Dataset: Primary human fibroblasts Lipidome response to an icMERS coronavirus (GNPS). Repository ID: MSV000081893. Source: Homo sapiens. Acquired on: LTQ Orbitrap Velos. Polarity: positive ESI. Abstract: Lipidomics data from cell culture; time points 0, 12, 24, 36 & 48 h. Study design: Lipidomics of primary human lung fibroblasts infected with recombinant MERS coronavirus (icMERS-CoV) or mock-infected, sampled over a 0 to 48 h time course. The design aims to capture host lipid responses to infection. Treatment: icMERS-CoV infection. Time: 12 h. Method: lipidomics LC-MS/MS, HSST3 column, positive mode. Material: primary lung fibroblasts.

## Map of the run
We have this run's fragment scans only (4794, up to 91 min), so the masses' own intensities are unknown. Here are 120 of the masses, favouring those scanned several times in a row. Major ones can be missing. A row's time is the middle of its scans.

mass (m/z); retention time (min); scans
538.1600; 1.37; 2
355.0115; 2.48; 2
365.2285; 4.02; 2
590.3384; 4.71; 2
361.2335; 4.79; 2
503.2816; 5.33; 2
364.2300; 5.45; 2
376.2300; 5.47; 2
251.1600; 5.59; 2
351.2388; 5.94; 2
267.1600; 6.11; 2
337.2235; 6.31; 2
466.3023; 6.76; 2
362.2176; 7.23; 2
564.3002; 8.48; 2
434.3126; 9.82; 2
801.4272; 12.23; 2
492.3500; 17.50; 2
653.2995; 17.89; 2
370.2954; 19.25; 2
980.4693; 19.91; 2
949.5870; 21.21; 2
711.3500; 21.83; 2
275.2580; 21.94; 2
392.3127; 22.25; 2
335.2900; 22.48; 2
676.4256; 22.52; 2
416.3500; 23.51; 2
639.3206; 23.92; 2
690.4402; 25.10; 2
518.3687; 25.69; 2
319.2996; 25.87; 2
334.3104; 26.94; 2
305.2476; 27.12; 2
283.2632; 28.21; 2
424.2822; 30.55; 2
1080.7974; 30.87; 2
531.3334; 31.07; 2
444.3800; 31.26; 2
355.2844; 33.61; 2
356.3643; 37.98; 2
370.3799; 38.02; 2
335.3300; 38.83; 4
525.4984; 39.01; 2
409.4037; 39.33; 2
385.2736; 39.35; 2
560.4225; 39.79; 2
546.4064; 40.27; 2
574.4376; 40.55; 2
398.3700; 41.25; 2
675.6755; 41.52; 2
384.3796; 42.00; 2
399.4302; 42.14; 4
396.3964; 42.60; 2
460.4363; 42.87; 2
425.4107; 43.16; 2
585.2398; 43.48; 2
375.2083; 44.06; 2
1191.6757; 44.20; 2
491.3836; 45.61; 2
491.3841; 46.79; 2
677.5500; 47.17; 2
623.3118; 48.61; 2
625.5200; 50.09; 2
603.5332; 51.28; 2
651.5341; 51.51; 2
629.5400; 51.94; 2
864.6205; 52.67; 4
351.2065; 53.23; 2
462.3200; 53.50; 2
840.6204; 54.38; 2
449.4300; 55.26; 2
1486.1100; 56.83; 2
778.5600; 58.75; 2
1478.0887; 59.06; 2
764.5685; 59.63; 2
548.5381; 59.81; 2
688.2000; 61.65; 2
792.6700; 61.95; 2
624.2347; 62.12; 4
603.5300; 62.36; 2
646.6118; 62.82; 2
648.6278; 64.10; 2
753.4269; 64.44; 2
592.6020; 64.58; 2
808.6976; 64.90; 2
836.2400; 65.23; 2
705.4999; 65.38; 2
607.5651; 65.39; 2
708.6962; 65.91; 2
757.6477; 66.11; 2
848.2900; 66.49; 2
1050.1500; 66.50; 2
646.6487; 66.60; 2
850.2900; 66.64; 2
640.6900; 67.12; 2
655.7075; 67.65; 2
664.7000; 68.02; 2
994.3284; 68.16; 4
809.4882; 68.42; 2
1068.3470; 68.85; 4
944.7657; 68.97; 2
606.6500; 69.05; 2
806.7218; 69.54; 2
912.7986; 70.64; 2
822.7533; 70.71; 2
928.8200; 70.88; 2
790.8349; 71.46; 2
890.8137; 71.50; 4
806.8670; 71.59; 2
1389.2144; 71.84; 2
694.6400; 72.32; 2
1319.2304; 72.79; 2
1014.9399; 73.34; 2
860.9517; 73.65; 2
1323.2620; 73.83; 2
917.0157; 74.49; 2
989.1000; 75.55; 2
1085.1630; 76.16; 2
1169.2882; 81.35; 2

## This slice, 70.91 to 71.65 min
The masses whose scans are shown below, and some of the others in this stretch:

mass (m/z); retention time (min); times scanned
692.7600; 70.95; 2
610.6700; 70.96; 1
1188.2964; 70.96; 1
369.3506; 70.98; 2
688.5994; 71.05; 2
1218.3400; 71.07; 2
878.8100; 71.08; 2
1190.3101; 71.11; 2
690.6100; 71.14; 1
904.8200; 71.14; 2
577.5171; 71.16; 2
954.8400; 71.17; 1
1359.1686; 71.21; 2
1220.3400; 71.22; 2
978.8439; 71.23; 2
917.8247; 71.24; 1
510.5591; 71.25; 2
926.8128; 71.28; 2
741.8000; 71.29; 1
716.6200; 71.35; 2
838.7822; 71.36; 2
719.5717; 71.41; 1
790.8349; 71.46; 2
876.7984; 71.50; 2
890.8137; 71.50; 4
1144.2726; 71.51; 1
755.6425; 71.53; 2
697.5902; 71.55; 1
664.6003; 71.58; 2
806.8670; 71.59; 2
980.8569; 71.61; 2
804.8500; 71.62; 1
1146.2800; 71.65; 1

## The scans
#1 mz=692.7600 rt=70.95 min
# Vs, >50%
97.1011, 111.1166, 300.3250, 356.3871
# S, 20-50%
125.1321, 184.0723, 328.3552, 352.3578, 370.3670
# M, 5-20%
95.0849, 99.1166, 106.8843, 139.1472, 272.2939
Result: Reads as inorganic or metal-containing ion. A better scan would help confirm this. Estimated probability 0.69.

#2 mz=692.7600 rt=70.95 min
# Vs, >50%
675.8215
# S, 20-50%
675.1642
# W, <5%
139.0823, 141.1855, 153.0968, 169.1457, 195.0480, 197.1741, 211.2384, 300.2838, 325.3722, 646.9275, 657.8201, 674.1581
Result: Reads as inorganic or metal-containing ion. A better scan would help confirm this. Estimated probability 0.72.

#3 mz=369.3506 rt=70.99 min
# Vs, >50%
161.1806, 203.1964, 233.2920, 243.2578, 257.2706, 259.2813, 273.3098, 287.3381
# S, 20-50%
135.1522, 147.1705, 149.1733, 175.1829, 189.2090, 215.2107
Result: The ion is C27H45+. A better scan would help confirm this. Much of the strong signal is not assigned to this ion.

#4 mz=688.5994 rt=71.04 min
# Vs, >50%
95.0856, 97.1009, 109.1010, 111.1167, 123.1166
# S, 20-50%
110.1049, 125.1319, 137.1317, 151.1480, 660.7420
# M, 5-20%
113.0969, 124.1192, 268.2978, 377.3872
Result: Best ion formula, uncertain: C47H78NO2+. Estimated probability 0.51.
Peaks:
268.2978: C18H38N+
151.1480: C11H19+
137.1317: C10H17+
125.1319: C9H17+
123.1166: C9H15+
113.0969: C7H13O+
111.1167: C8H15+
109.1010: C8H13+
97.1009: C7H13+
95.0856: C7H11+

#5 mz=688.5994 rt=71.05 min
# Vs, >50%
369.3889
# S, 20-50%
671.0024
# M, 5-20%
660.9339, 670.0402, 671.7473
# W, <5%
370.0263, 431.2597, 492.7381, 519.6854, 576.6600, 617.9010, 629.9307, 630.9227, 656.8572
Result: Best ion formula, uncertain: C47H78NO2+. A better scan would help confirm this.

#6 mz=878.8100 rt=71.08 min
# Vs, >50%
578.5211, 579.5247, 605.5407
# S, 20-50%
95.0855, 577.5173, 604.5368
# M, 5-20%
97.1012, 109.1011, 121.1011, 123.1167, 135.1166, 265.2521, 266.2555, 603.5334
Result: The ion is C55H108NO6+. Estimated probability 0.95. Likely class: Glycerolipids. A better scan would help confirm this.
Peaks:
605.5407: C38H71NO4+•
577.5173: C37H69O4+
265.2521: C18H33O+
135.1166: C10H15+
123.1167: C9H15+
121.1011: C9H13+
109.1011: C8H13+
97.1012: C7H13+
95.0855: C7H11+

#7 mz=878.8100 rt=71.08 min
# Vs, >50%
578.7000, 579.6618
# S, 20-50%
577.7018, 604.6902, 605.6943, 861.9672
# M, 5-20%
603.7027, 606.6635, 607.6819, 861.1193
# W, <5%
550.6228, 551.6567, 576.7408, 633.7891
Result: The ion is C55H108NO6+. A better scan would help confirm this.

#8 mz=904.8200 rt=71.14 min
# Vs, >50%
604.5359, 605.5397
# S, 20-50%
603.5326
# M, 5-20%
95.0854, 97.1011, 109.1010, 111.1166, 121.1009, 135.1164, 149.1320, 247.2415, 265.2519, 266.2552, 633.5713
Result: Best ion formula, uncertain: C57H108NO6+. What was isolated is the M+2 isotope of that ion. Estimated probability 0.81.

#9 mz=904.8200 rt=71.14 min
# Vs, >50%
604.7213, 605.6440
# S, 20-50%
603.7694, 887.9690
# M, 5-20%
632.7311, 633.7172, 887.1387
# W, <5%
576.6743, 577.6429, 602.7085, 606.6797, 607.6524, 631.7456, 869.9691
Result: Best ion formula, uncertain: C57H108NO6+. What was isolated is the M+2 isotope of that ion.

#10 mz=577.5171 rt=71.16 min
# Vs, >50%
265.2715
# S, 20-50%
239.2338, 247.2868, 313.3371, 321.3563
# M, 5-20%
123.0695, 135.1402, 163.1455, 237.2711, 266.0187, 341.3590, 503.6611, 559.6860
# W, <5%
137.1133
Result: The ion is C37H69O4+. A better scan would help confirm this.

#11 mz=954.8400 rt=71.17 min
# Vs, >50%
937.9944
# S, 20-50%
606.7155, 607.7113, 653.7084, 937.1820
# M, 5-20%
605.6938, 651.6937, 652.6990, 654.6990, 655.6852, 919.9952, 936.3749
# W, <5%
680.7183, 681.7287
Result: Best ion formula, uncertain: C61H112NO6+. A better scan would help confirm this.

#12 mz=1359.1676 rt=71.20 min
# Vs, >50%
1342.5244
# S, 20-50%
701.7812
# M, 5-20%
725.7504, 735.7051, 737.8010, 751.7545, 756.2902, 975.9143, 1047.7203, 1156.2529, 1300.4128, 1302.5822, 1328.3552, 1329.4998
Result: Best ion formula, uncertain: C94H152NO4+. This ion alone may not settle the call. Much of the strong signal is not assigned to this ion.

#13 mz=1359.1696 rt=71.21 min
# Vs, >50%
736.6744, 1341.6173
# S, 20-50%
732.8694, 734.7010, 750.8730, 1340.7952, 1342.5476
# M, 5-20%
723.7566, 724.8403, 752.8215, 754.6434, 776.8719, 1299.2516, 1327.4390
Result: Best ion formula, uncertain: C94H152NO4+. This ion alone may not settle the call. Much of the strong signal is not assigned to this ion.

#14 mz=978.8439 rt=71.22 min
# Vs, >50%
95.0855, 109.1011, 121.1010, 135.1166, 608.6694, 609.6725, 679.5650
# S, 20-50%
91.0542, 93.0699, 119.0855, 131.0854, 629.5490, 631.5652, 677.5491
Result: Best ion formula, uncertain: C63H112NO6+. Estimated probability 0.65. Likely class: Glycerolipids.
Peaks:
679.5650: C45H75O4+
677.5491: C45H73O4+
631.5652: C41H75O4+
629.5490: C41H73O4+
608.6694: C41H86NO+
135.1166: C10H15+
131.0854: C10H11+
121.1010: C9H13+
119.0855: C9H11+
109.1011: C8H13+
95.0855: C7H11+
93.0699: C7H9+
91.0542: C7H7+

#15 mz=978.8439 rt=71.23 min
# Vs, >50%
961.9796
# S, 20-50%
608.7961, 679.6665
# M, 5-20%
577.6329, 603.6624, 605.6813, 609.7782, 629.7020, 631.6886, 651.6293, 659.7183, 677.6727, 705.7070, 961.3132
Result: Best ion formula, uncertain: C63H112NO6+.

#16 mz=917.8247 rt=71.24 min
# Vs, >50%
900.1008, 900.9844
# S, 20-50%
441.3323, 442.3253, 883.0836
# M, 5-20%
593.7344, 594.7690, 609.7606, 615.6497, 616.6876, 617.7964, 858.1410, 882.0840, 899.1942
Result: Best ion formula, uncertain: C57H109N2O6+. This ion alone may not settle the call.

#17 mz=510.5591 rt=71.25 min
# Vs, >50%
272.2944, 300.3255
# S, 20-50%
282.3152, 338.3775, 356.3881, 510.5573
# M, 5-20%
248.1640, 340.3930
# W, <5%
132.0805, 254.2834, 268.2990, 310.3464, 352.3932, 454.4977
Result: C34H72NO+; most likely C34H72NO as [M]+. No structure assigned. Estimated probability 0.76.
Peaks:
510.5573: precursor
356.3881: C23H50NO+
340.3930: C23H50N+
338.3775: C23H48N+
300.3255: C19H42NO+
282.3152: C19H40N+
272.2944: C17H38NO+
Possible structures for C34H72NO [M]+ (probability):
14% CCCCCCCCCCCCCCCCC[N+](CCO)(CCCC)CCCCCCCCCCC (in silico)
86% none of these

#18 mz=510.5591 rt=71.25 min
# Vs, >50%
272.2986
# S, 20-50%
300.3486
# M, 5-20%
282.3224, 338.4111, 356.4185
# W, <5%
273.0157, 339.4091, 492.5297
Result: The ion is C34H72NO+. A better scan would help confirm this. Much of the strong signal is not assigned to this ion.

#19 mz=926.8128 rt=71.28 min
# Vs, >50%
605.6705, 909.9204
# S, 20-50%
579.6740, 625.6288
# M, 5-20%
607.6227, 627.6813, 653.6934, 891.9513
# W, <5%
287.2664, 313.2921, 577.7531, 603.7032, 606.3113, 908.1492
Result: Best ion formula, uncertain: C59H108NO6+.

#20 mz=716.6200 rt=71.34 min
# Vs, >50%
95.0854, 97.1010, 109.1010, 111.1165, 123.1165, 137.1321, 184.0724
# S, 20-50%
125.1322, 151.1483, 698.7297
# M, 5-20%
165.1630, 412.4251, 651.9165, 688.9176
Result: Formula candidates: C45H82NO5+, score 0.33. By mass alone: 165.1630 C12H21+, 151.1483 C11H19+, 137.1321 C10H17+, 125.1322 C9H17+, 123.1165 C9H15+, 111.1165 C8H15+, 109.1010 C8H13+, 97.1010 C7H13+, 95.0854 C7H11+.

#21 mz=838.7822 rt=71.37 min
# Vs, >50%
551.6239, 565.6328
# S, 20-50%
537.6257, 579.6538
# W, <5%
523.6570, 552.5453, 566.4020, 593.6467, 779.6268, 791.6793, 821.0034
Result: The ion is C52H104NO6+. A better scan would help confirm this.

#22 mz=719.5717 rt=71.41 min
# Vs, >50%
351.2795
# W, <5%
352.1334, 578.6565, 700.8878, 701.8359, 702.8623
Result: Best ion formula, uncertain: C49H76NaO2+. This ion alone may not settle the call. Much of the strong signal is not assigned to this ion.

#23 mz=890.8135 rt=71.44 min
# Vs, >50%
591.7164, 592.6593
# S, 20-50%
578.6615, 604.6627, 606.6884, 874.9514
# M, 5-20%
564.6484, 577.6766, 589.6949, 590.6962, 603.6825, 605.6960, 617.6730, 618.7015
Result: Best ion formula, uncertain: C56H108NO6+.

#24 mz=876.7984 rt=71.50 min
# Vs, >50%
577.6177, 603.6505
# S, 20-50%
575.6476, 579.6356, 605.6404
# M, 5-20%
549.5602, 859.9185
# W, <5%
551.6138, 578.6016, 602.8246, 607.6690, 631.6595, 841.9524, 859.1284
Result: The ion is C55H106NO6+. Estimated probability 0.95. Likely class: Glycerolipids. A better scan would help confirm this.
Peaks:
575.6476: C41H83+
551.6138: C38H79O+
549.5602: C37H73O2+

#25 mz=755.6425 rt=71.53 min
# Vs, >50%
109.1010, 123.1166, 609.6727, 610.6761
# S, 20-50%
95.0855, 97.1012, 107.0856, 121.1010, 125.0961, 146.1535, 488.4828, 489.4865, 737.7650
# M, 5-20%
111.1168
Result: By mass alone: 146.1535 C8H20NO+, 123.1166 C9H15+, 121.1010 C9H13+, 111.1168 C8H15+, 109.1010 C8H13+, 107.0856 C8H11+, 97.1012 C7H13+, 95.0855 C7H11+.

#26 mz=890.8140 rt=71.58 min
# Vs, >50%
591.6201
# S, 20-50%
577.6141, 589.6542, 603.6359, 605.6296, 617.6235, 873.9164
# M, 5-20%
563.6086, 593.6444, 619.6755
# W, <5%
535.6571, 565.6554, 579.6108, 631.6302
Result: Best ion formula, uncertain: C56H108NO6+.

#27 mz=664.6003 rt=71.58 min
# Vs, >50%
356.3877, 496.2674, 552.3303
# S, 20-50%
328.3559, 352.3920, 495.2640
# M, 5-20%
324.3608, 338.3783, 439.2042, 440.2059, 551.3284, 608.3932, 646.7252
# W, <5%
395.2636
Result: Reads as inorganic or metal-containing ion. A better scan would help confirm this. Estimated probability 0.57.

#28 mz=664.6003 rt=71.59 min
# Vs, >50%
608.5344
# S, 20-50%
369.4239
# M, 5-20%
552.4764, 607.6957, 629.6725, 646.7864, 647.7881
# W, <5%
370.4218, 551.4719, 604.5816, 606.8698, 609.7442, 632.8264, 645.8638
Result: Reads as inorganic or metal-containing ion. A better scan would help confirm this. Estimated probability 0.62.

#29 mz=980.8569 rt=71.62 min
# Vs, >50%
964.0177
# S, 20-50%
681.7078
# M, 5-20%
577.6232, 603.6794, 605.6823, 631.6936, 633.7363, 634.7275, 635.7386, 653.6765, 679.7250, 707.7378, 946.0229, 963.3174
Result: Best ion formula, uncertain: C63H114NO6+. A better scan would help confirm this. Much of the strong signal is not assigned to this ion.

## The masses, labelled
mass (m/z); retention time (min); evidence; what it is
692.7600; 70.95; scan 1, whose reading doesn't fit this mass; not assigned
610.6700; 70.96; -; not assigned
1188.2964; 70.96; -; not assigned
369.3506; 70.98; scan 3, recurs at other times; probably C27H45+ (the spectrum may be mixed) (perhaps background, or a peak's tail)
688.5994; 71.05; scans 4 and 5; tentatively C47H78NO2+
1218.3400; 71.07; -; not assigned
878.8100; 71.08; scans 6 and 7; probably C55H108NO6+
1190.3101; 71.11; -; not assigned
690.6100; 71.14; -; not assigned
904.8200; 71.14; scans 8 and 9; perhaps an isotope peak of C57H108NO6+
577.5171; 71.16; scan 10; probably C37H69O4+
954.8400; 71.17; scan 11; tentatively C61H112NO6+
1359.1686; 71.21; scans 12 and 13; tentatively C94H152NO4+ (the spectrum may be mixed)
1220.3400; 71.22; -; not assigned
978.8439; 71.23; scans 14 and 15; tentatively C63H112NO6+
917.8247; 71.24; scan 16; tentatively C57H109N2O6+
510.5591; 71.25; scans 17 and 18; probably C34H72NO [M]+
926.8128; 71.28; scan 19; tentatively C59H108NO6+
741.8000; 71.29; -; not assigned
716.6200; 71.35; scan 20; not assigned
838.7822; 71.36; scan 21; probably C52H104NO6+
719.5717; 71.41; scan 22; tentatively C49H76NaO2+ (the spectrum may be mixed)
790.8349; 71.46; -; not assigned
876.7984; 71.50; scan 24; probably C55H106NO6+
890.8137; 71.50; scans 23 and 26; tentatively C56H108NO6+
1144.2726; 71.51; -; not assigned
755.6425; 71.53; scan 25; not assigned
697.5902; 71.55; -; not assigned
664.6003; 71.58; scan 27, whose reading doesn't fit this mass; not assigned
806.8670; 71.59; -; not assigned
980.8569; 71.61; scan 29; tentatively C63H114NO6+ (the spectrum may be mixed)
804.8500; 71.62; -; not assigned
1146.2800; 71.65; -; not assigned